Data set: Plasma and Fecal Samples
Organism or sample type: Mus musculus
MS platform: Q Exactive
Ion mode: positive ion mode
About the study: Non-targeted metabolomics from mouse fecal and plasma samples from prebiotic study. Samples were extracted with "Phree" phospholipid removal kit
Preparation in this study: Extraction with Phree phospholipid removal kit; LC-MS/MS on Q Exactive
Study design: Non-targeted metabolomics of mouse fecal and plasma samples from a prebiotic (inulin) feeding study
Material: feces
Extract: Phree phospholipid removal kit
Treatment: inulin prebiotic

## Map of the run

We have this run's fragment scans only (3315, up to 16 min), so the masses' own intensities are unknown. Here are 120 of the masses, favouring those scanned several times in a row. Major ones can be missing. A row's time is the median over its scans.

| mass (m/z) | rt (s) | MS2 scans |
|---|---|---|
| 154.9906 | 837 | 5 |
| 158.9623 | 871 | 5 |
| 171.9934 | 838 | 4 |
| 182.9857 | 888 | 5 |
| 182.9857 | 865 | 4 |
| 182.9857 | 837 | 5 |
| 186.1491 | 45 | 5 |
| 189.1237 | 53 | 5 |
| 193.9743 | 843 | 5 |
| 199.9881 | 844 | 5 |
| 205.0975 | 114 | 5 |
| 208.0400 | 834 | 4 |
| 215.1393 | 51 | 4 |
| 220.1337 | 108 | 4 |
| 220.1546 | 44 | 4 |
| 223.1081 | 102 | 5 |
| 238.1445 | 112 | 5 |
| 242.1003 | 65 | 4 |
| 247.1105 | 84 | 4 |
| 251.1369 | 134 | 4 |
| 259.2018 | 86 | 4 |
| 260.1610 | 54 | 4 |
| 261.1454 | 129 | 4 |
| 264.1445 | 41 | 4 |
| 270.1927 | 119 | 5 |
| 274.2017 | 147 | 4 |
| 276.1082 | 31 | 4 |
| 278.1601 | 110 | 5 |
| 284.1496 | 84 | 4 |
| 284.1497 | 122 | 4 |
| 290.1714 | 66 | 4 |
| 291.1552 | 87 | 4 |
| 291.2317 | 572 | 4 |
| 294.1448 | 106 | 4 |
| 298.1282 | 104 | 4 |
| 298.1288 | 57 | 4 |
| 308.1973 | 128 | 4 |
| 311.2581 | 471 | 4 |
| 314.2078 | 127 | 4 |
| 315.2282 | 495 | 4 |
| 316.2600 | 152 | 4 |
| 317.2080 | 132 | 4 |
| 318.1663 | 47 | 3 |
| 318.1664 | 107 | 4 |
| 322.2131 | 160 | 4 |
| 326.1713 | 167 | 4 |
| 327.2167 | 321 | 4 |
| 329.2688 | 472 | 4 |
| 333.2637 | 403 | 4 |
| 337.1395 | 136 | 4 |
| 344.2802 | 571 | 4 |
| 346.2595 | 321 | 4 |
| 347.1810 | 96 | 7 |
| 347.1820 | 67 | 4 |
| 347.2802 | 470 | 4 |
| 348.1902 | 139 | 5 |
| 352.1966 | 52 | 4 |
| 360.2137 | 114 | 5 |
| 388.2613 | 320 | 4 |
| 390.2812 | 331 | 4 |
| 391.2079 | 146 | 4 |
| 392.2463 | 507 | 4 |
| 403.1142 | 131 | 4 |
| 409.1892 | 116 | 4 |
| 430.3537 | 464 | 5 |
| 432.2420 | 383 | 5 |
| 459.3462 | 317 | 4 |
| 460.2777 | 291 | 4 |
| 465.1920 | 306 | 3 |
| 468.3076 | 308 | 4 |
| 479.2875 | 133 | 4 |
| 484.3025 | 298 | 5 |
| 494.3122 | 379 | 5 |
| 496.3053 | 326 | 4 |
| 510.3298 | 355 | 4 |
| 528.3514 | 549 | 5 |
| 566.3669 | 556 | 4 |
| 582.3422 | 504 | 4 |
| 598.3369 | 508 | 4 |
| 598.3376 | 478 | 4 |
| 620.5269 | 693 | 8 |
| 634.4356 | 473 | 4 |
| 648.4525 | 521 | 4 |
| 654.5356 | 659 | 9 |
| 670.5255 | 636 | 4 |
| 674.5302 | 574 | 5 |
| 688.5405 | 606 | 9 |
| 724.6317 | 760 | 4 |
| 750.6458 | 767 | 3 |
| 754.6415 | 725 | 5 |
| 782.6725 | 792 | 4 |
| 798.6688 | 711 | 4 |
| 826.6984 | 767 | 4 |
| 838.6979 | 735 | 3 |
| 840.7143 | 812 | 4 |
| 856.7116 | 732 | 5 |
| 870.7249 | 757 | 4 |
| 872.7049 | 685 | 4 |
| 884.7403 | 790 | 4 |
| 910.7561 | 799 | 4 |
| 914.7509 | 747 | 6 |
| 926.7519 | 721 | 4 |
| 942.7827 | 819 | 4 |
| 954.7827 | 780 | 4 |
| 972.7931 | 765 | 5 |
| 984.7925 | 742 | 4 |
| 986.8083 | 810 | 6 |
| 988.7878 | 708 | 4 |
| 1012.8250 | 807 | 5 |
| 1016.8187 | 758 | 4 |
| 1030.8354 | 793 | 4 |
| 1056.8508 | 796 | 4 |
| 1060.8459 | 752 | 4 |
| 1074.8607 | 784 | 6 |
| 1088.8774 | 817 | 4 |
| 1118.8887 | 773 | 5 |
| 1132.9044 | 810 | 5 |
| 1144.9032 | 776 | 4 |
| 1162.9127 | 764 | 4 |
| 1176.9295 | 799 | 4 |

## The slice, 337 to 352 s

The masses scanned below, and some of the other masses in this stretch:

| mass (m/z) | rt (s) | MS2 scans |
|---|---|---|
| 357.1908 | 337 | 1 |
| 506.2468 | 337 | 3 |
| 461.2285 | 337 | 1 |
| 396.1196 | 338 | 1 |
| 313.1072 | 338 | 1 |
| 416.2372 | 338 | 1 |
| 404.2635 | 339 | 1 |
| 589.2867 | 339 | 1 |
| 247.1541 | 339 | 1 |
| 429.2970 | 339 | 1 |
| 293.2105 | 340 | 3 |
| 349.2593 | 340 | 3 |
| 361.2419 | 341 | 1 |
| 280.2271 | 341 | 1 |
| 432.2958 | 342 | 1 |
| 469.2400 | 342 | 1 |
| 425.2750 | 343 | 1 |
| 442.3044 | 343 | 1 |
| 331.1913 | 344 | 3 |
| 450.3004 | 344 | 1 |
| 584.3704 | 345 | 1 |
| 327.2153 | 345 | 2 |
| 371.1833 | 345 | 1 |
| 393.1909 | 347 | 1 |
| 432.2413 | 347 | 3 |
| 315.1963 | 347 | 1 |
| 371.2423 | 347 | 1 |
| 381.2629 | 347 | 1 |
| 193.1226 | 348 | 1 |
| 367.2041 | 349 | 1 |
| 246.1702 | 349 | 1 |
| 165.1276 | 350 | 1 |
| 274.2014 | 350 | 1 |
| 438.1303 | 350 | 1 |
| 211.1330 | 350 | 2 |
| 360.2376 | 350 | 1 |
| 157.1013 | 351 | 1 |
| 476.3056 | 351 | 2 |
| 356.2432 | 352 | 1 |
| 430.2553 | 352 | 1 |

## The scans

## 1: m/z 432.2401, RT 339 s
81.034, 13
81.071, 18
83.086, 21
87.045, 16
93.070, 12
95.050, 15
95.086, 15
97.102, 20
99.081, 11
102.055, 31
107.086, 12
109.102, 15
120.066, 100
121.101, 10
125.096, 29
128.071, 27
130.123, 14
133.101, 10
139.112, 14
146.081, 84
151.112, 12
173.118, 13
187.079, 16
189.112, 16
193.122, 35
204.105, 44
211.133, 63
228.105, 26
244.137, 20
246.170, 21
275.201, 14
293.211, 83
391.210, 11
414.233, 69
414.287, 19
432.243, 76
Tentative composition C21H38NO6S+. A better scan would help confirm this.
Peaks:
- 81.034: C5H5O+
- 81.071: C6H9+
- 83.086: C6H11+
- 87.045: C4H7O2+
- 93.070: C7H9+
- 95.050: C6H7O+
- 95.086: C7H11+
- 97.102: C7H13+
- 99.081: C6H11O+
- 102.055: C4H8NO2+
- 107.086: C8H11+
- 109.102: C8H13+
- 120.066: C4H10NO3+
- 121.101: C9H13+
- 125.096: C8H13O+
- 128.071: C6H10NO2+
- 130.123: C7H16NO+
- 133.101: C10H13+
- 139.112: C9H15O+
- 146.081: C6H12NO3+
- 151.112: C10H15O+
- 173.118: C9H17O3+
- 187.079: C9H15O2S+
- 189.112: C9H17O4+
- 193.122: C12H17O2+
- 204.105: C9H18NO2S+
- 211.133: C12H19O3+
- 228.105: C11H18NO2S+
- 244.137: C12H22NO2S+
- 246.170: C12H24NO4+
- 275.201: C18H27O2+
- 293.211: C18H29O3+
- 414.233: C21H36NO5S+
- 432.243: C21H38NO6S+ (precursor)

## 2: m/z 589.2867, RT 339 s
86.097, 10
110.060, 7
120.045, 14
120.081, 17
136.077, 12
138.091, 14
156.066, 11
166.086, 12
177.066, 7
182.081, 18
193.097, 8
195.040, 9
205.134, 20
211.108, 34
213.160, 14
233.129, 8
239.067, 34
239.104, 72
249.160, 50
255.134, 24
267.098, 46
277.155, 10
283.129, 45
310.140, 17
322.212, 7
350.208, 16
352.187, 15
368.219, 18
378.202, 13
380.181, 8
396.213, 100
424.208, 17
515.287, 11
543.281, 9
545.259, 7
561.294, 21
Tentative composition C29H41N4O9+.
Peaks:
- 86.097: C5H12N+
- 110.060: C6H8NO+
- 120.045: C7H6NO+
- 120.081: C8H10N+
- 136.077: C8H10NO+
- 138.091: C8H12NO+
- 156.066: C7H10NO3+
- 166.086: C9H12NO2+
- 177.066: C9H9N2O2+
- 182.081: C9H12NO3+
- 193.097: C10H13N2O2+
- 195.040: C8H7N2O4+
- 205.134: C12H17N2O+
- 211.108: C10H15N2O3+
- 213.160: C11H21N2O2+
- 233.129: C13H17N2O2+
- 239.067: C10H11N2O5+
- 239.104: C11H15N2O4+
- 249.160: C14H21N2O2+
- 255.134: C12H19N2O4+
- 267.098: C12H15N2O5+
- 277.155: C15H21N2O3+
- 283.129: C13H19N2O5+
- 310.140: C14H20N3O5+
- 322.212: C17H28N3O3+
- 350.208: C18H28N3O4+
- 352.187: C17H26N3O5+
- 368.219: C18H30N3O5+
- 378.202: C19H28N3O5+
- 396.213: C19H30N3O6+
- 424.208: C20H30N3O7+
- 515.287: C27H39N4O6+
- 543.281: C28H39N4O7+
- 561.294: C28H41N4O8+

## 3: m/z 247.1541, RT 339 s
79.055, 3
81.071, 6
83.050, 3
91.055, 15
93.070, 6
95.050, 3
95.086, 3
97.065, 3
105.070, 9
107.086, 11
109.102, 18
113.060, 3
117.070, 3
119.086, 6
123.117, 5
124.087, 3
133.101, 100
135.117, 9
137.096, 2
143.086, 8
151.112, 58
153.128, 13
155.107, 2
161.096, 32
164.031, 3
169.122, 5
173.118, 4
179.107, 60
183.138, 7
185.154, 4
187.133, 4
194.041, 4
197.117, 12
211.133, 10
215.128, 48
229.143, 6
Ion C12H23O5+, likely [M+H]+ of C12H22O5; structure open.
Ranked candidates for C12H22O5 [M+H]+:
- COC(=O)CC(O)CCCCCCCC(=O)O (in silico), p=0.06
- 3-hydroxydodecanedioic acid, O=C(O)CCCCCCCCC(O)CC(=O)O, p=0.05
- not listed, p=0.89
Peaks:
- 81.071: C6H9+
- 91.055: C7H7+
- 93.070: C7H9+
- 105.070: C8H9+
- 107.086: C8H11+
- 109.102: C8H13+
- 119.086: C9H11+
- 123.117: C9H15+
- 133.101: C10H13+
- 135.117: C10H15+
- 143.086: C11H11+
- 151.112: C10H15O+
- 153.128: C10H17O+
- 161.096: C11H13O+
- 169.122: C10H17O2+
- 179.107: C11H15O2+
- 183.138: C11H19O2+
- 197.117: C11H17O3+
- 211.133: C12H19O3+
- 215.128: C11H19O4+

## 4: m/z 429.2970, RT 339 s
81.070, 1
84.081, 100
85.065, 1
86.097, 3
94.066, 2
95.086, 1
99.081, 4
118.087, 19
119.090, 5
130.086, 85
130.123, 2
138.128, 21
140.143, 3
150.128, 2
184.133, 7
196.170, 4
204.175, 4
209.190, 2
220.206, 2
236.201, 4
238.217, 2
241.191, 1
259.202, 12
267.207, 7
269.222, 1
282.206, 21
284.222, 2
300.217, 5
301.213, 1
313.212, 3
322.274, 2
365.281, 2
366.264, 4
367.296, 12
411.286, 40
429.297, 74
Ranked ion formulas (unconfirmed): C22H41N2O6+, score 0.87. Top candidate: [M+H]+ of C22H40N2O6. Under C22H41N2O6+: peaks explained: 411.286 C22H39N2O5+, 367.296 C21H39N2O3+, 366.264 C21H36NO4+, 300.217 C16H30NO4+, 282.206 C16H28NO3+, 267.207 C15H27N2O2+, 259.202 C13H27N2O3+, 236.201 C15H26NO+, 196.170 C12H22NO+, 184.133 C10H18NO2+, 138.128 C9H16N+, 130.086 C6H12NO2+, 118.087 C5H12NO2+, 99.081 C6H11O+, 84.081 C5H10N+. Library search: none.

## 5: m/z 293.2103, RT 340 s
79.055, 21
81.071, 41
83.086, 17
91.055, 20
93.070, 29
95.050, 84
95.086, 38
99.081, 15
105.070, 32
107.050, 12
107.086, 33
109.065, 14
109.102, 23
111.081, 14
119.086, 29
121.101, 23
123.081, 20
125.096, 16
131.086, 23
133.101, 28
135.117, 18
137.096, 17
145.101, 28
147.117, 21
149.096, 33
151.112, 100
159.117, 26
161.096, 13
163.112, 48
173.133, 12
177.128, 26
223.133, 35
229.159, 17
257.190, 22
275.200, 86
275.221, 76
Ion formula C18H29O3+; adduct and structure open.
Peaks:
- 79.055: C6H7+
- 81.071: C6H9+
- 83.086: C6H11+
- 91.055: C7H7+
- 93.070: C7H9+
- 95.050: C6H7O+
- 95.086: C7H11+
- 99.081: C6H11O+
- 105.070: C8H9+
- 107.050: C7H7O+
- 107.086: C8H11+
- 109.065: C7H9O+
- 109.102: C8H13+
- 111.081: C7H11O+
- 119.086: C9H11+
- 121.101: C9H13+
- 123.081: C8H11O+
- 125.096: C8H13O+
- 131.086: C10H11+
- 133.101: C10H13+
- 135.117: C10H15+
- 137.096: C9H13O+
- 145.101: C11H13+
- 147.117: C11H15+
- 149.096: C10H13O+
- 151.112: C10H15O+
- 159.117: C12H15+
- 161.096: C11H13O+
- 163.112: C11H15O+
- 173.133: C13H17+
- 177.128: C12H17O+
- 223.133: C13H19O3+
- 229.159: C16H21O+
- 257.190: C18H25O+

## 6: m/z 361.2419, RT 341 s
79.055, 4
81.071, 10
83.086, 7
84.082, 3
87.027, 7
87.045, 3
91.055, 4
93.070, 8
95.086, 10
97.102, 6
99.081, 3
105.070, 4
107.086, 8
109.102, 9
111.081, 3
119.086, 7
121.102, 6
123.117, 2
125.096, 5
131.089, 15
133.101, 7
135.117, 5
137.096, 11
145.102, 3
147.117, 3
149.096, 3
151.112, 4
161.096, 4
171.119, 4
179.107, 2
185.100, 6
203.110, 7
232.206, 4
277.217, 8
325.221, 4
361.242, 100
Losses from the precursor: 2 H2O to 325.221. Low-mass fragments fit 151.112 C10H15O+, 149.096 C10H13O+, 147.117 C11H15+, 145.102 C11H13+, 137.096 C9H13O+, 135.117 C10H15+, 133.101 C10H13+, 125.096 C8H13O+, 123.117 C9H15+, 121.102 C9H13+, 119.086 C9H11+, 111.081 C7H11O+, 109.102 C8H13+, 107.086 C8H11+, 105.070 C8H9+, 99.081 C6H11O+, 97.102 C7H13+, 95.086 C7H11+, 93.070 C7H9+, 91.055 C7H7+, 87.045 C4H7O2+, 84.082 C5H10N+, 83.086 C6H11+, 81.071 C6H9+, 79.055 C6H7+. Formula: undetermined. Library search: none.

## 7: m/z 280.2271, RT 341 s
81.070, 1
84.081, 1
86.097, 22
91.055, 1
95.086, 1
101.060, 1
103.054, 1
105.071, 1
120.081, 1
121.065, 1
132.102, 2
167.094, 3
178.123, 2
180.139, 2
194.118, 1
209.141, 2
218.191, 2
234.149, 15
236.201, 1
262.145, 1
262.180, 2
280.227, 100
Low-mass fragments fit 132.102 C6H14NO2+, 121.065 C8H9O+, 105.071 C8H9+, 86.097 C5H12N+. Formula: undetermined. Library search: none.

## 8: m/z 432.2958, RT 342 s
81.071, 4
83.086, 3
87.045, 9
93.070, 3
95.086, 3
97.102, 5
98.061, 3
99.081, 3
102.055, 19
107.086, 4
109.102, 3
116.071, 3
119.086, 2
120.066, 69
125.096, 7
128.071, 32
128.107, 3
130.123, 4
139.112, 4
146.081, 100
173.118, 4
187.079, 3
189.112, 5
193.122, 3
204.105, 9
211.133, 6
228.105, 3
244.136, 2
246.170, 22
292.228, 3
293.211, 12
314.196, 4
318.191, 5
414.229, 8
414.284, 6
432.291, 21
Ion C22H42NO7+, likely [M+H]+ of C22H41NO7; structure open. A better scan would help confirm this.
Peaks:
- 81.071: C6H9+
- 87.045: C4H7O2+
- 97.102: C7H13+
- 102.055: C4H8NO2+
- 120.066: C4H10NO3+
- 125.096: C8H13O+
- 128.071: C6H10NO2+
- 139.112: C9H15O+
- 146.081: C6H12NO3+
- 173.118: C9H17O3+
- 189.112: C9H17O4+
- 211.133: C12H19O3+
- 246.170: C12H24NO4+
- 314.196: C16H28NO5+
- 318.191: C15H28NO6+
- 414.284: C22H40NO6+

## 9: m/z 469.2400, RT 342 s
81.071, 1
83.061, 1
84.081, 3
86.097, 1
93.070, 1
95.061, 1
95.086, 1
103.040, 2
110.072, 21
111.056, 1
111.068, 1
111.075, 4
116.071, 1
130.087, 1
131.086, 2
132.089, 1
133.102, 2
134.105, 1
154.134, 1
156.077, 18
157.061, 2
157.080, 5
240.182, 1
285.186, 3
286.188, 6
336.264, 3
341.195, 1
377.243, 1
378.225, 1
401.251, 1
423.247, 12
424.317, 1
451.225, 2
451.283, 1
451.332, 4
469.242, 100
Tentative composition C20H33N6O7+. The call may need more than this one scan.
Peaks:
- 81.071: C6H9+
- 83.061: C4H7N2+
- 84.081: C5H10N+
- 86.097: C5H12N+
- 95.086: C7H11+
- 103.040: C4H7O3+
- 110.072: C5H8N3+
- 116.071: C5H10NO2+
- 130.087: C6H12NO2+
- 131.086: C10H11+
- 133.102: C10H13+
- 156.077: C6H10N3O2+
- 157.061: C6H9N2O3+
- 240.182: C11H22N5O+
- 286.188: C12H24N5O3+
- 336.264: C17H32N6O+•
- 469.242: C20H33N6O7+ (precursor)

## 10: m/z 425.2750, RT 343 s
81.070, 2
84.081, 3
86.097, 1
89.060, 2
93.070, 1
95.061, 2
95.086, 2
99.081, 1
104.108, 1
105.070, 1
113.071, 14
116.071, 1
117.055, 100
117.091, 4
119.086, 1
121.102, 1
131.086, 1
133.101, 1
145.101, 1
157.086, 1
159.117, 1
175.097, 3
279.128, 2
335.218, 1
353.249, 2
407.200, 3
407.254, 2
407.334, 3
Ion C20H41O9+, likely [M+H]+ of C20H40O9; structure open.
Peaks:
- 117.055: C5H9O3+

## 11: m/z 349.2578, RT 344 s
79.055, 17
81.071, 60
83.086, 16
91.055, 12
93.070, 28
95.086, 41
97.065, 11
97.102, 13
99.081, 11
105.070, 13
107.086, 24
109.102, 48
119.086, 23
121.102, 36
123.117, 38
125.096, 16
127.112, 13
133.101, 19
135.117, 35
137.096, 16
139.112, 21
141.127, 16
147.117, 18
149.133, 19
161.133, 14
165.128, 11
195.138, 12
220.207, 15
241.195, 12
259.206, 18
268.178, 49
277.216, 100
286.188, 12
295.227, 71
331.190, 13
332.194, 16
Ion C18H37O6+, likely [M+H]+ of C18H36O6; structure open. Class: Fatty Acyls.
Ranked candidates for C18H36O6 [M+H]+:
- 9,10,12,13-Tetrahydroxyoctadecanoic acid, CCCCCC(O)C(O)CC(O)C(O)CCCCCCCC(=O)O, p=0.23
- Tetrasclerol E, CCCC(O)C(O)CCC(O)C(O)CCCCCCCCC(=O)O, p=0.04
- not listed, p=0.73
Peaks:
- 79.055: C6H7+
- 81.071: C6H9+
- 83.086: C6H11+
- 91.055: C7H7+
- 93.070: C7H9+
- 95.086: C7H11+
- 97.065: C6H9O+
- 97.102: C7H13+
- 99.081: C6H11O+
- 105.070: C8H9+
- 107.086: C8H11+
- 109.102: C8H13+
- 119.086: C9H11+
- 121.102: C9H13+
- 123.117: C9H15+
- 125.096: C8H13O+
- 127.112: C8H15O+
- 133.101: C10H13+
- 135.117: C10H15+
- 137.096: C9H13O+
- 139.112: C9H15O+
- 141.127: C9H17O+
- 147.117: C11H15+
- 149.133: C11H17+
- 161.133: C12H17+
- 165.128: C11H17O+
- 259.206: C18H27O+
- 277.216: C18H29O2+
- 295.227: C18H31O3+

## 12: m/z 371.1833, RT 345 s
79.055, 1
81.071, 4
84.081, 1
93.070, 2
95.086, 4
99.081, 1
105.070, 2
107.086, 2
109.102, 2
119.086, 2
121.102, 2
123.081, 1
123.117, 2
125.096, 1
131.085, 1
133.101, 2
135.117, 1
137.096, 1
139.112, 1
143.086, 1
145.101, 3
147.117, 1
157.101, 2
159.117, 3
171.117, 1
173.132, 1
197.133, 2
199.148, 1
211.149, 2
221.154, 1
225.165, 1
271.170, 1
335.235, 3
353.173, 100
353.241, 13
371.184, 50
Ion C20H28NaO5+, likely [M+Na]+ of C20H28O5; structure open.
Peaks:
- 353.173: C20H26NaO4+
- 371.184: C20H28NaO5+ (precursor)

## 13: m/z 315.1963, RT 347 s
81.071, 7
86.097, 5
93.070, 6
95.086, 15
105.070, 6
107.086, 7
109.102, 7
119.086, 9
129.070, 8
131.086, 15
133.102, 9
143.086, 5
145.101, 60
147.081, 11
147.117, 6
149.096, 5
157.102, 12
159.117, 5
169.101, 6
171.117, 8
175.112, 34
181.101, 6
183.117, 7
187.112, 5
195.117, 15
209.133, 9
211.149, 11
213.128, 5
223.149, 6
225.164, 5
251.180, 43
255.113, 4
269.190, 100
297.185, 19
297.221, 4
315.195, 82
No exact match. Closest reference: 7-hydroxy-1,4a-dimethyl-9-oxo-7-propan-2-yl-2,3,4,4b,5,6,10,10a-octahydrophenanthrene-1-carboxylic acid, CC(C)C1(O)C=C2C(=O)CC3C(C)(C(=O)O)CCCC3(C)C2CC1 ([M+H-H2O]+ 317.2111), shifted by -2.0157 (-H2). That gives C20H27O3+. The scaffold is a hypothesis.
Peaks:
- 81.071: C6H9+
- 93.070: C7H9+
- 95.086: C7H11+
- 105.070: C8H9+
- 107.086: C8H11+
- 109.102: C8H13+
- 119.086: C9H11+
- 129.070: C10H9+
- 131.086: C10H11+
- 133.102: C10H13+
- 143.086: C11H11+
- 145.101: C11H13+
- 147.081: C10H11O+
- 147.117: C11H15+
- 149.096: C10H13O+
- 157.102: C12H13+
- 159.117: C12H15+
- 169.101: C13H13+
- 171.117: C13H15+
- 175.112: C12H15O+
- 181.101: C14H13+
- 183.117: C14H15+
- 187.112: C13H15O+
- 195.117: C15H15+
- 209.133: C16H17+
- 211.149: C16H19+
- 213.128: C15H17O+
- 251.180: C19H23+
- 269.190: C19H25O+
- 297.185: C20H25O2+
- 315.195: C20H27O3+ (precursor)

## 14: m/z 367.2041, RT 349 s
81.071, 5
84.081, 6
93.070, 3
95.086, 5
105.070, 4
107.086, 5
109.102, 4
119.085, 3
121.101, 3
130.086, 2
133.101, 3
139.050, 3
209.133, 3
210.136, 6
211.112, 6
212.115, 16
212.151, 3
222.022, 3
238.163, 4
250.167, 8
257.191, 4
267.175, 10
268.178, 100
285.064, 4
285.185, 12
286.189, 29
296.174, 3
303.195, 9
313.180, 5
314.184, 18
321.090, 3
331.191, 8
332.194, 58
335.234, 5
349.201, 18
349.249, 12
Low-mass fragments fit 84.081 C5H10N+, 81.071 C6H9+. Formula: undetermined. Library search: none.

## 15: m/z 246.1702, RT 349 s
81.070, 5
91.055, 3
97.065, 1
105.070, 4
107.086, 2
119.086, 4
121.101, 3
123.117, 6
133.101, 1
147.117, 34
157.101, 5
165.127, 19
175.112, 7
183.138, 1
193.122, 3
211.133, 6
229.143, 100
Ion formula C12H24NO4+; adduct and structure open. Class: Fatty Acyls.
Peaks:
- 81.070: C6H9+
- 105.070: C8H9+
- 123.117: C9H15+
- 147.117: C11H15+
- 157.101: C12H13+
- 165.127: C11H17O+
- 175.112: C12H15O+
- 211.133: C12H19O3+
- 229.143: C12H21O4+

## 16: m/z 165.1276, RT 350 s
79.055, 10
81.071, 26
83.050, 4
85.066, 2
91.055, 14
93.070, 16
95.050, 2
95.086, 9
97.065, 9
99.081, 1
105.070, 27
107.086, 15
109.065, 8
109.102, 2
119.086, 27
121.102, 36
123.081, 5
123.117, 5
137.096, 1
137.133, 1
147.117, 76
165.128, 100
Ion formula C11H17O+; adduct and structure open. Possibly formed in the source.
Peaks:
- 79.055: C6H7+
- 81.071: C6H9+
- 83.050: C5H7O+
- 91.055: C7H7+
- 93.070: C7H9+
- 95.086: C7H11+
- 97.065: C6H9O+
- 105.070: C8H9+
- 107.086: C8H11+
- 109.065: C7H9O+
- 119.086: C9H11+
- 121.102: C9H13+
- 123.081: C8H11O+
- 123.117: C9H15+
- 147.117: C11H15+
- 165.128: C11H17O+ (precursor)

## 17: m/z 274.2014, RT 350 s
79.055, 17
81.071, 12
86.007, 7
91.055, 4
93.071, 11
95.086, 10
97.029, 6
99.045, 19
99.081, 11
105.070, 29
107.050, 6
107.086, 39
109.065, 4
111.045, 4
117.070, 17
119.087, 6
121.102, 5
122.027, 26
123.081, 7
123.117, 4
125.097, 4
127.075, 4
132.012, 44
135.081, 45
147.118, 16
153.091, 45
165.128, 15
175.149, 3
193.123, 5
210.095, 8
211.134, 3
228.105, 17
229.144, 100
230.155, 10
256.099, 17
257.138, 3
Tentative composition C14H28NO4+. A better scan would help confirm this.
Peaks:
- 79.055: C6H7+
- 81.071: C6H9+
- 93.071: C7H9+
- 95.086: C7H11+
- 97.029: C5H5O2+
- 99.045: C5H7O2+
- 99.081: C6H11O+
- 105.070: C8H9+
- 107.050: C7H7O+
- 107.086: C8H11+
- 117.070: C9H9+
- 119.087: C9H11+
- 121.102: C9H13+
- 123.081: C8H11O+
- 127.075: C7H11O2+
- 135.081: C9H11O+
- 147.118: C11H15+
- 165.128: C11H17O+
- 193.123: C12H17O2+
- 229.144: C12H21O4+

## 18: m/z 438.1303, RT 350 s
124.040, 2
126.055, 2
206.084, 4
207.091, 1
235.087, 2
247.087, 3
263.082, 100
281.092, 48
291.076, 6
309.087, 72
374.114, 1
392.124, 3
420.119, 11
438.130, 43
Ion C22H20N3O7+, likely [M+H]+ of C22H19N3O7; structure open. Class: Carboxylic acids and derivatives.
Ranked candidates for C22H19N3O7 [M+H]+:
- O=C(O)CCC(NC(=O)c1cc2c([nH]c3ccccc32)c(-c2ccc(CO)o2)n1)C(=O)O (in silico), p=0.21
- not listed, p=0.79
Peaks:
- 263.082: C16H11N2O2+
- 281.092: C16H13N2O3+
- 291.076: C17H11N2O3+
- 309.087: C17H13N2O4+
- 420.119: C22H18N3O6+
- 438.130: C22H20N3O7+ (precursor)

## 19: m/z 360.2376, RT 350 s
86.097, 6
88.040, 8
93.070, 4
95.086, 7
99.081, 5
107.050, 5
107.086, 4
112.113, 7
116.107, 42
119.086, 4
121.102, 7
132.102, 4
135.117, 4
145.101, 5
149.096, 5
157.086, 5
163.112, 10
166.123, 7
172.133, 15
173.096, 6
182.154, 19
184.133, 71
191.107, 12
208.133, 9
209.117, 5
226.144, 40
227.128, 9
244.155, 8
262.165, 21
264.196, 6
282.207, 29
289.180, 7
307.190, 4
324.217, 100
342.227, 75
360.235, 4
Ion C18H34NO6+, likely [M+H]+ of C18H33NO6; structure open. A better scan would help confirm this.
Peaks:
- 86.097: C5H12N+
- 88.040: C3H6NO2+
- 95.086: C7H11+
- 99.081: C6H11O+
- 107.050: C7H7O+
- 112.113: C7H14N+
- 116.107: C6H14NO+
- 121.102: C9H13+
- 135.117: C10H15+
- 145.101: C11H13+
- 149.096: C10H13O+
- 157.086: C8H13O3+
- 163.112: C11H15O+
- 166.123: C10H16NO+
- 172.133: C9H18NO2+
- 173.096: C12H13O+
- 182.154: C11H20NO+
- 184.133: C10H18NO2+
- 191.107: C12H15O2+
- 226.144: C12H20NO3+
- 227.128: C12H19O4+
- 244.155: C12H22NO4+
- 262.165: C12H24NO5+
- 264.196: C16H26NO2+
- 282.207: C16H28NO3+
- 289.180: C18H25O3+
- 307.190: C18H27O4+
- 324.217: C18H30NO4+
- 342.227: C18H32NO5+
- 360.235: C18H34NO6+ (precursor)

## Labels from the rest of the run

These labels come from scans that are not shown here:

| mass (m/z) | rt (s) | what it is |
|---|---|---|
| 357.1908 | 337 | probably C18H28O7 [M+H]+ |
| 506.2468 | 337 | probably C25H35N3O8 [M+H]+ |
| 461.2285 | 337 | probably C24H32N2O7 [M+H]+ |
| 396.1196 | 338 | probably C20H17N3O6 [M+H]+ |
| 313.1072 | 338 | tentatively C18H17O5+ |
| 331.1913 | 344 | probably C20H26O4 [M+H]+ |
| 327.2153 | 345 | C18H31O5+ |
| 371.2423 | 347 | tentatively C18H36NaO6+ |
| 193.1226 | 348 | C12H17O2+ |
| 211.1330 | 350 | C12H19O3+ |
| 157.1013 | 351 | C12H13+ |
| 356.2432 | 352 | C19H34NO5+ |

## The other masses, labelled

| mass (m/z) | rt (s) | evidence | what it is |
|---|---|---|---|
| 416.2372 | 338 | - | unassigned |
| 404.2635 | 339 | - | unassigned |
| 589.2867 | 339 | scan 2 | tentatively C29H41N4O9+ |
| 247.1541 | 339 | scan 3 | probably C12H22O5 [M+H]+ |
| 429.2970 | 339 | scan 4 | unassigned |
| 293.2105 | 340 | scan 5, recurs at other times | C18H29O3+ (perhaps background, or a peak's tail) |
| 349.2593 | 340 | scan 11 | probably C18H36O6 [M+H]+ |
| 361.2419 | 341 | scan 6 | unassigned |
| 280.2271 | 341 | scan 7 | unassigned |
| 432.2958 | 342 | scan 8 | probably C22H41NO7 [M+H]+ |
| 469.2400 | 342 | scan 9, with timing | tentatively C20H33N6O7+, though it may just be [M+2Na-H]+ of the molecule that gives 425.2750 (C20H40O9) |
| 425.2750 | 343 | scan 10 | probably C20H40O9 [M+H]+ |
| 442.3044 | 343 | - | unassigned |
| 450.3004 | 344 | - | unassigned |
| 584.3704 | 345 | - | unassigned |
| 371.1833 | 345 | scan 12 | probably C20H28O5 [M+Na]+ |
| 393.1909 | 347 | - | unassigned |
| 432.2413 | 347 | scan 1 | tentatively C21H38NO6S+ |
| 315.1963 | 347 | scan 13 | C20H27O3+ |
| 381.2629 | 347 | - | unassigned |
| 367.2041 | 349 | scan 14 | unassigned |
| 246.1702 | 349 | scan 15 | C12H24NO4+ |
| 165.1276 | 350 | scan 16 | C11H17O+ |
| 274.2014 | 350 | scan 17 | tentatively C14H28NO4+ |
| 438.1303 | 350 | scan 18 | probably C22H19N3O7 [M+H]+ |
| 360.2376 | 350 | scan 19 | probably C18H33NO6 [M+H]+ |
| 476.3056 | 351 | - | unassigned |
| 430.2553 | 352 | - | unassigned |